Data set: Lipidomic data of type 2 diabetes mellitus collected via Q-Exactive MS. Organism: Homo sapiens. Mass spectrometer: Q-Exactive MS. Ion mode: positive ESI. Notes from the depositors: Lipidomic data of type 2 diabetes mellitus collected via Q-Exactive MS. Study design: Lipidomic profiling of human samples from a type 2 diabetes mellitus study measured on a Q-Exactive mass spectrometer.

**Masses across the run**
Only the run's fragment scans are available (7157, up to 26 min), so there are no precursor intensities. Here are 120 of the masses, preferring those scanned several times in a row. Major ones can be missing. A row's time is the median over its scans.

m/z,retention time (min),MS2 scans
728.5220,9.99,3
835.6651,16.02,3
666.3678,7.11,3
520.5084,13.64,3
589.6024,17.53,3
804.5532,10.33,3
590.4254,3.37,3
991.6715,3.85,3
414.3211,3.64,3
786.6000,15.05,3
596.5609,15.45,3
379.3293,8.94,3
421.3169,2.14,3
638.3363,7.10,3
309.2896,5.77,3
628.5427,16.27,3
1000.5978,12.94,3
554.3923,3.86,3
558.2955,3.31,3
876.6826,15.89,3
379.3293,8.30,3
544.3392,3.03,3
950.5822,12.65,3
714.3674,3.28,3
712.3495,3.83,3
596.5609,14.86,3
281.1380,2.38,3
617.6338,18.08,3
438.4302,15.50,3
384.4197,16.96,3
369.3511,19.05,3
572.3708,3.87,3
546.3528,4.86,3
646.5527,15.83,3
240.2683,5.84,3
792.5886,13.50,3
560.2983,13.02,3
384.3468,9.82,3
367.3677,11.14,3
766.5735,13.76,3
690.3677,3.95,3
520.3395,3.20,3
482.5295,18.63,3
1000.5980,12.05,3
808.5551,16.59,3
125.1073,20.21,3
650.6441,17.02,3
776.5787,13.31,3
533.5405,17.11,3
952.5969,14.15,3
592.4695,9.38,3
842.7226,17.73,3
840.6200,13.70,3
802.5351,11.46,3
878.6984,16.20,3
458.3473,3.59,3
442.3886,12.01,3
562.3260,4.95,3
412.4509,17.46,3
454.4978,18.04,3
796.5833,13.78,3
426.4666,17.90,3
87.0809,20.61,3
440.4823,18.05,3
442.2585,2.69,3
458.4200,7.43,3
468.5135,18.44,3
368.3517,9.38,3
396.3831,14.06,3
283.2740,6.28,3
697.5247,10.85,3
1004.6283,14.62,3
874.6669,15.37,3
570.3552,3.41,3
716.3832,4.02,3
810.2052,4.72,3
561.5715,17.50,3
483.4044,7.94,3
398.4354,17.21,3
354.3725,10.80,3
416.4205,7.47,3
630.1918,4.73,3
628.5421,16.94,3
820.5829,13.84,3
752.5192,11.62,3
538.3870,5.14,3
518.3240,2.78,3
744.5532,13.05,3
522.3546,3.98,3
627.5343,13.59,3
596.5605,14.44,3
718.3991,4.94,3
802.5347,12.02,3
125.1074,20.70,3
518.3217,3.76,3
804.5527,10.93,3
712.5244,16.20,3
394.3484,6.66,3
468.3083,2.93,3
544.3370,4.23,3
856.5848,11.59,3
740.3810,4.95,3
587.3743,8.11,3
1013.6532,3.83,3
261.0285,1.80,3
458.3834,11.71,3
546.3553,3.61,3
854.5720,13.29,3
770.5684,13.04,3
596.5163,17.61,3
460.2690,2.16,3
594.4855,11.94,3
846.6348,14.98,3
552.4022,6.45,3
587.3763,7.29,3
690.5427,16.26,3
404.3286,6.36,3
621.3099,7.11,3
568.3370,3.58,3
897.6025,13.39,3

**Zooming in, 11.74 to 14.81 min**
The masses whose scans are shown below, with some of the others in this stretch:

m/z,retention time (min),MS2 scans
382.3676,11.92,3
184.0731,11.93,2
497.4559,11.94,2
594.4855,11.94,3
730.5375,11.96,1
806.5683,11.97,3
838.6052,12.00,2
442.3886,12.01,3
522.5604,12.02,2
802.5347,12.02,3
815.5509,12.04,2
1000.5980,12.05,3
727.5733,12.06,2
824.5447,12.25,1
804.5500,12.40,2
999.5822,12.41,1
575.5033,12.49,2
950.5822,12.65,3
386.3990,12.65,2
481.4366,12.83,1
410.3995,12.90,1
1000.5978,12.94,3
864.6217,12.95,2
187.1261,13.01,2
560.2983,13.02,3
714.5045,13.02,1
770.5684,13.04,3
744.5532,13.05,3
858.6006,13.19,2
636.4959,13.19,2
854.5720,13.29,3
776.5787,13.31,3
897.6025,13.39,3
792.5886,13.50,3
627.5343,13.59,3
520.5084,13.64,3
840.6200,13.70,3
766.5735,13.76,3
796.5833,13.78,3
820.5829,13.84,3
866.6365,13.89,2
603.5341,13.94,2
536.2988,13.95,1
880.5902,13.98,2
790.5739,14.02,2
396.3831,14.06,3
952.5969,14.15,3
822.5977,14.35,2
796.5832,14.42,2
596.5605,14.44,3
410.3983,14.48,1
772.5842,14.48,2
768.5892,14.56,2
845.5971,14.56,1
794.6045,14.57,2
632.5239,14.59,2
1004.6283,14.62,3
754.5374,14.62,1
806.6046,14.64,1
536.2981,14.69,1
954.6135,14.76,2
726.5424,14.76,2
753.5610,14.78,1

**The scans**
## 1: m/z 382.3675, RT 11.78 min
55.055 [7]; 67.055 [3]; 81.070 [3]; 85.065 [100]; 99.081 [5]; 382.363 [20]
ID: The ion is C24H48NO2+.
Peaks: 55.055: C4H7+ | 85.065: C5H9O+ | 99.081: C6H11O+

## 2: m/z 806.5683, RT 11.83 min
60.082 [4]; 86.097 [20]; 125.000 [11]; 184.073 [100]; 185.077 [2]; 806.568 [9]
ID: phosphatidylcholine; PC 38:6; C46H80NO8P; [M+H]+.
Peaks: 60.082: C3H10N+ | 86.097: C5H12N+ | 125.000: C2H6O4P+ | 184.073: C5H15NO4P+ | 806.568: C46H81NO8P+ (precursor)

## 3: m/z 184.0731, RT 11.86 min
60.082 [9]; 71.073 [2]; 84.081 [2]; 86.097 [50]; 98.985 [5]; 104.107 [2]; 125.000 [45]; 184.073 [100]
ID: The ion is C5H15NO4P+. May be an in-source fragment.
Peaks: 60.082: C3H10N+ | 86.097: C5H12N+ (loss of H3PO4) | 98.985: H4O4P+ (loss of C5H11N) | 125.000: C2H6O4P+ (loss of C3H9N) | 184.073: C5H15NO4P+ (precursor)

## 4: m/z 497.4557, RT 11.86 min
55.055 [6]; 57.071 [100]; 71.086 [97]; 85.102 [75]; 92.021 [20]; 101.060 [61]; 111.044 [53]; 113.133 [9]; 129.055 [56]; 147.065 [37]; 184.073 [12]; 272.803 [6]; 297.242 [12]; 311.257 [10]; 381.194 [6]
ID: The ion is C31H61O4+.
Peaks: 55.055: C4H7+ | 57.071: C4H9+ | 71.086: C5H11+ | 85.102: C6H13+ | 101.060: C5H9O2+ | 111.044: C6H7O2+ | 113.133: C8H17+ | 129.055: C6H9O3+ | 147.065: C6H11O4+

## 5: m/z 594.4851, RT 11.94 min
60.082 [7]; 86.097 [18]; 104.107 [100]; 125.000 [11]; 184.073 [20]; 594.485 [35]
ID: The ion is C32H69NO6P+. Class: Glycerophospholipids.
Peaks: 60.082: C3H10N+ | 86.097: C5H12N+ | 104.107: C5H14NO+ | 125.000: C2H6O4P+ | 184.073: C5H15NO4P+ | 594.485: C32H69NO6P+ (precursor)

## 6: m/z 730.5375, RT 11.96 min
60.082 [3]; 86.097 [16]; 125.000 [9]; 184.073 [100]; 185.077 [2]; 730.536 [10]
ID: PC 32:2, C40H76NO8P, [M+H]+; phosphatidylcholine by its class-specific fragments.
Peaks: 86.097: C5H12N+ | 125.000: C2H6O4P+ | 184.073: C5H15NO4P+ | 730.536: C40H77NO8P+ (precursor)

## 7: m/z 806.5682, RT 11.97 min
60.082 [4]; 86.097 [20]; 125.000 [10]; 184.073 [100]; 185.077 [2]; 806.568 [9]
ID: phosphatidylcholine; PC 38:6; C46H80NO8P; [M+H]+.
Peaks: 60.082: C3H10N+ | 86.097: C5H12N+ | 125.000: C2H6O4P+ | 184.073: C5H15NO4P+ | 806.568: C46H81NO8P+ (precursor)

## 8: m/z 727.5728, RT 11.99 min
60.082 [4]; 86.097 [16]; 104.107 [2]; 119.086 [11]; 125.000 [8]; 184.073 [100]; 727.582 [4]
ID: Level 3: SM 36:3;O2 | C41H79N2O6P | [M+H]+. Only the total of carbons and double bonds is known.
Peaks: 86.097: C5H12N+ | 119.086: C9H11+ | 125.000: C2H6O4P+ | 184.073: C5H15NO4P+ | 727.582: C41H80N2O6P+ (precursor)

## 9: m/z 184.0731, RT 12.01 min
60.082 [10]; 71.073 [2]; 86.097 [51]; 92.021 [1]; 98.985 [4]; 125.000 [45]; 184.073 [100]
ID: The ion is C5H15NO4P+. May be an in-source fragment.
Peaks: 60.082: C3H10N+ | 86.097: C5H12N+ (loss of H3PO4) | 98.985: H4O4P+ (loss of C5H11N) | 125.000: C2H6O4P+ (loss of C3H9N) | 184.073: C5H15NO4P+ (precursor)

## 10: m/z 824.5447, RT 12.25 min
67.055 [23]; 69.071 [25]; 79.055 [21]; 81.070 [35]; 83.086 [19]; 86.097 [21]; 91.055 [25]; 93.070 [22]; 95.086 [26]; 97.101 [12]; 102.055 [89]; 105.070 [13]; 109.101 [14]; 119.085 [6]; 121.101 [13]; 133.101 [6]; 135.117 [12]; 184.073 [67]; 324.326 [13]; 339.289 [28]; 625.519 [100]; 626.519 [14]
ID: The ion is C45H79NO10P+. Class: Glycerophospholipids.
Peaks: 67.055: C5H7+ | 69.071: C5H9+ | 79.055: C6H7+ | 81.070: C6H9+ | 83.086: C6H11+ | 86.097: C5H12N+ | 91.055: C7H7+ | 93.070: C7H9+ | 95.086: C7H11+ | 97.101: C7H13+ | 102.055: C4H8NO2+ | 105.070: C8H9+ | 109.101: C8H13+ | 119.085: C9H11+ | 121.101: C9H13+ | 133.101: C10H13+ | 135.117: C10H15+ | 184.073: C5H15NO4P+ | 324.326: C21H42NO+

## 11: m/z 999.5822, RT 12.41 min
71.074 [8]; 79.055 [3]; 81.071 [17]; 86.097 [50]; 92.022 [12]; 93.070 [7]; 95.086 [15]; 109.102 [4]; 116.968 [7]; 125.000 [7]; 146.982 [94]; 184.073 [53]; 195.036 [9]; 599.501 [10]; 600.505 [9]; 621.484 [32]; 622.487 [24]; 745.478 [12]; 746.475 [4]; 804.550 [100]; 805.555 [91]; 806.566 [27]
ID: Fragments with one fitting formula: 95.086 C7H11+, 93.070 C7H9+, 86.097 C5H12N+, 81.071 C6H9+. Formula: undetermined. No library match.

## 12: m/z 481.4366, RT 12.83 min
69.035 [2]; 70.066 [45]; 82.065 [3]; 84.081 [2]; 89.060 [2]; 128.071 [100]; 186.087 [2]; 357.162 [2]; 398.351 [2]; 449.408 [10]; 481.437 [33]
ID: Tentative composition C29H57N2O3+. This ion alone may not settle the call.
Peaks: 70.066: C4H8N+ | 128.071: C6H10NO2+ | 481.437: C29H57N2O3+ (precursor)

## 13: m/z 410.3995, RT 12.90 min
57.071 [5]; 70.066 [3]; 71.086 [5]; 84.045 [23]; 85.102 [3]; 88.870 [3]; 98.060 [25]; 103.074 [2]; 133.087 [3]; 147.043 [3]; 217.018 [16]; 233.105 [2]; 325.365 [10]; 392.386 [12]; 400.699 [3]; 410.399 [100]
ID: Fragments with one fitting formula: 133.087 C6H13O3+, 98.060 C5H8NO+, 85.102 C6H13+, 84.045 C4H6NO+, 71.086 C5H11+, 70.066 C4H8N+, 57.071 C4H9+. Possible markers: 84.045 (glutamate or glutamine fragment). Formula: undetermined. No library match.

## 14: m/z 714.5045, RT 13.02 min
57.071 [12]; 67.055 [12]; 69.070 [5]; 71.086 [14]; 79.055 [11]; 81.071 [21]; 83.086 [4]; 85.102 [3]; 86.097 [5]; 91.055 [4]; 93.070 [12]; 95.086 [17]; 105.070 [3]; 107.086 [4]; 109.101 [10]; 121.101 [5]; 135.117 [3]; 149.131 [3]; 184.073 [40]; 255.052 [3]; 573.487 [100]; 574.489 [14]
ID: The ion is C39H73NO8P+. Class: Glycerophospholipids.
Peaks: 57.071: C4H9+ | 67.055: C5H7+ | 69.070: C5H9+ | 71.086: C5H11+ | 79.055: C6H7+ | 81.071: C6H9+ | 83.086: C6H11+ | 86.097: C5H12N+ | 93.070: C7H9+ | 95.086: C7H11+ | 109.101: C8H13+ | 121.101: C9H13+ | 184.073: C5H15NO4P+

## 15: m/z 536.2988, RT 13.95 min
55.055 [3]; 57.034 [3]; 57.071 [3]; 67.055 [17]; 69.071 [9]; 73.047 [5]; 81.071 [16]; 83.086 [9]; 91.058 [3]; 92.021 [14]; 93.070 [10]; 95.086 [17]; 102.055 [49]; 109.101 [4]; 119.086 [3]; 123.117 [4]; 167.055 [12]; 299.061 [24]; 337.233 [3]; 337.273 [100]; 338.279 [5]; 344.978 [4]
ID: Fragments with one fitting formula: 102.055 C4H8NO2+, 95.086 C7H11+, 93.070 C7H9+, 83.086 C6H11+, 81.071 C6H9+, 67.055 C5H7+. Formula: undetermined. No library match.

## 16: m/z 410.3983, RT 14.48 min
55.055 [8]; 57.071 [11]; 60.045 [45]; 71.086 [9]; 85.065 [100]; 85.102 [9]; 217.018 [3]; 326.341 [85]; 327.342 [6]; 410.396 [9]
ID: The ion is C26H52NO2+.
Peaks: 55.055: C4H7+ | 57.071: C4H9+ | 60.045: C2H6NO+ | 71.086: C5H11+ | 85.065: C5H9O+ | 85.102: C6H13+ | 410.396: C26H52NO2+ (precursor)

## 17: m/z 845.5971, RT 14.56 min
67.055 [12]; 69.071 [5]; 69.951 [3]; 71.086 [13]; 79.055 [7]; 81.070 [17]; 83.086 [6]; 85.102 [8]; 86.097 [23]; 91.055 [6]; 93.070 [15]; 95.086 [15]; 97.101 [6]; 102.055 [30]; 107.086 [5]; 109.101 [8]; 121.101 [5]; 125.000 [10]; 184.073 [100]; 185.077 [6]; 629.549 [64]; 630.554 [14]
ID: Fragments with one fitting formula: 121.101 C9H13+, 109.101 C8H13+, 102.055 C4H8NO2+, 97.101 C7H13+, 95.086 C7H11+, 93.070 C7H9+, 91.055 C7H7+, 86.097 C5H12N+, 85.102 C6H13+, 83.086 C6H11+, 81.070 C6H9+, 79.055 C6H7+, 67.055 C5H7+. Formula: undetermined. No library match.

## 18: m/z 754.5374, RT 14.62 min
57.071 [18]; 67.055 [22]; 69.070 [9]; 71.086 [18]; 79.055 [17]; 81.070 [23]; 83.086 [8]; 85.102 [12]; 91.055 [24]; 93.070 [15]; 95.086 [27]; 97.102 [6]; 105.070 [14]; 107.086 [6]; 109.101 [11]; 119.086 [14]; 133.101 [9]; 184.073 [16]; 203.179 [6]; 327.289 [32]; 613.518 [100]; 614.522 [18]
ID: The ion is C42H77NO8P+. Class: Glycerophospholipids.
Peaks: 57.071: C4H9+ | 67.055: C5H7+ | 69.070: C5H9+ | 71.086: C5H11+ | 79.055: C6H7+ | 81.070: C6H9+ | 83.086: C6H11+ | 85.102: C6H13+ | 91.055: C7H7+ | 93.070: C7H9+ | 95.086: C7H11+ | 97.102: C7H13+ | 105.070: C8H9+ | 107.086: C8H11+ | 109.101: C8H13+ | 119.086: C9H11+ | 133.101: C10H13+ | 184.073: C5H15NO4P+ | 203.179: C15H23+ | 613.518: C40H69O4+

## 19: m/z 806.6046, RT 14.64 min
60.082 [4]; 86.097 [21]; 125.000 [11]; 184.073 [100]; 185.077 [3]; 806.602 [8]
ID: The ion is C47H85NO7P+. Class: Glycerophospholipids.
Peaks: 60.082: C3H10N+ | 86.097: C5H12N+ | 125.000: C2H6O4P+ | 184.073: C5H15NO4P+ | 806.602: C47H85NO7P+ (precursor)

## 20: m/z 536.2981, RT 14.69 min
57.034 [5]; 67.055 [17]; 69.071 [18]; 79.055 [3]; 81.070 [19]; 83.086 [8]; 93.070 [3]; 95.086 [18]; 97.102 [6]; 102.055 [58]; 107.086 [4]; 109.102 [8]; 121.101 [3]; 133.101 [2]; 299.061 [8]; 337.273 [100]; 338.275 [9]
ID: Fragments with one fitting formula: 109.102 C8H13+, 102.055 C4H8NO2+, 97.102 C7H13+, 95.086 C7H11+, 83.086 C6H11+, 81.070 C6H9+, 69.071 C5H9+, 67.055 C5H7+. Formula: undetermined. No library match.

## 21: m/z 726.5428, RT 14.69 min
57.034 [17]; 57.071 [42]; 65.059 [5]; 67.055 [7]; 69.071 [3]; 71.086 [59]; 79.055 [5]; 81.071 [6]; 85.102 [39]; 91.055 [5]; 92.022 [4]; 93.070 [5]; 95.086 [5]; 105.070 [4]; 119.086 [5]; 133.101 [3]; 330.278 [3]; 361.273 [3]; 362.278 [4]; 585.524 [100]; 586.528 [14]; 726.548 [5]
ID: The ion is C41H77NO7P+. Class: Glycerophospholipids.
Peaks: 57.034: C3H5O+ | 57.071: C4H9+ | 67.055: C5H7+ | 71.086: C5H11+ | 79.055: C6H7+ | 81.071: C6H9+ | 85.102: C6H13+ | 91.055: C7H7+ | 93.070: C7H9+ | 95.086: C7H11+ | 119.086: C9H11+ | 585.524: C39H69O3+ | 726.548: C41H77NO7P+ (precursor)

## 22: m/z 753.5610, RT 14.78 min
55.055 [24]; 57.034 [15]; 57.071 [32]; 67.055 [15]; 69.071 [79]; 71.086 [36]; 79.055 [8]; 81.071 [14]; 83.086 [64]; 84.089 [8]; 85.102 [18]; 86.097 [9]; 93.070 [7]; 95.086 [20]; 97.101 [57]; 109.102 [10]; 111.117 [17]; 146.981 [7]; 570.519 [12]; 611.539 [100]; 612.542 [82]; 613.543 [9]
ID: Tentative composition C43H79NO7P+. What was isolated is the M+1 isotope of that ion.

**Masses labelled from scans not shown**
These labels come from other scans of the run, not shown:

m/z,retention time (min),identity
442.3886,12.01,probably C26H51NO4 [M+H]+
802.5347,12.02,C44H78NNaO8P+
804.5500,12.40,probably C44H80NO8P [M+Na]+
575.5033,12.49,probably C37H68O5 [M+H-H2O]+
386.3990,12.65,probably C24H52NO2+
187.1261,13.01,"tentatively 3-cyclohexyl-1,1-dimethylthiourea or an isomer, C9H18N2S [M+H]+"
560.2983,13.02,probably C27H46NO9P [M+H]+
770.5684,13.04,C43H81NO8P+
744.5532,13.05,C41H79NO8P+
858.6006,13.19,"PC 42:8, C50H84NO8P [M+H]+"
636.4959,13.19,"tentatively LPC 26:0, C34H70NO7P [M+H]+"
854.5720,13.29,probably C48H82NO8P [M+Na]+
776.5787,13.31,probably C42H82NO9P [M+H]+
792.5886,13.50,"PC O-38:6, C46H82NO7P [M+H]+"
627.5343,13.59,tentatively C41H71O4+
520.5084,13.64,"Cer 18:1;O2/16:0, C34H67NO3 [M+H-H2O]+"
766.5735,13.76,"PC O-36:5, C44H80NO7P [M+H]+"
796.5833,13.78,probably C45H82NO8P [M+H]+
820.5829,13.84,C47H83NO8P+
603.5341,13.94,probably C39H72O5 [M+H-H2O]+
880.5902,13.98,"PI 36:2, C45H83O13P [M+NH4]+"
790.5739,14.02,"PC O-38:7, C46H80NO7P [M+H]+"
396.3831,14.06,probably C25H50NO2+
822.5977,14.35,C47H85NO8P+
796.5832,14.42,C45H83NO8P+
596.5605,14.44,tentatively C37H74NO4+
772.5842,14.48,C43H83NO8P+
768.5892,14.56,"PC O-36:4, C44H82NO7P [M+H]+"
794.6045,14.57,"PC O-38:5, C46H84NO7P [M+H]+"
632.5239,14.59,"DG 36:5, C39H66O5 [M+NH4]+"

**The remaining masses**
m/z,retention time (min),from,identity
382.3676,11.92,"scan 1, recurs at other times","C24H48NO2+ (perhaps background, or a peak's tail)"
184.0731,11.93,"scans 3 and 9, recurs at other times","C5H15NO4P+ (perhaps background, or a peak's tail)"
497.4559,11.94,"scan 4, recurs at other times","C31H61O4+ (perhaps background, or a peak's tail)"
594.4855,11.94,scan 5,C32H69NO6P+
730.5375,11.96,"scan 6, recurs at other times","PC 32:2, C40H76NO8P [M+H]+ (perhaps background, or a peak's tail)"
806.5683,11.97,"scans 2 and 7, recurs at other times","PC 38:6, C46H80NO8P [M+H]+ (perhaps background, or a peak's tail)"
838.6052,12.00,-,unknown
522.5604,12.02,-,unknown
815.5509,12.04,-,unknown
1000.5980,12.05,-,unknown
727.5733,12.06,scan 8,"SM 36:3;O2, C41H79N2O6P [M+H]+"
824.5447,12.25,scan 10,C45H79NO10P+
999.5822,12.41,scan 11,unknown
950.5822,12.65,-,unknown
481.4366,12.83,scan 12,tentatively C29H57N2O3+
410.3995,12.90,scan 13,unknown
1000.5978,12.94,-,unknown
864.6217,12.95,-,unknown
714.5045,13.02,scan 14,C39H73NO8P+
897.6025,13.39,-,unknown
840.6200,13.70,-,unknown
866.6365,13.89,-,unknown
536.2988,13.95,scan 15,unknown
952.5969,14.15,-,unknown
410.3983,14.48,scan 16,C26H52NO2+
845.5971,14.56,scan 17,unknown
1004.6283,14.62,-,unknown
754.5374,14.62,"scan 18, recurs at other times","C42H77NO8P+ (perhaps background, or a peak's tail)"
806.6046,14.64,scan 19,C47H85NO7P+
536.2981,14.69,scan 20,unknown
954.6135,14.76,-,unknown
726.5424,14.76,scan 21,C41H77NO7P+
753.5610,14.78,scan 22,perhaps an isotope peak of C43H79NO7P+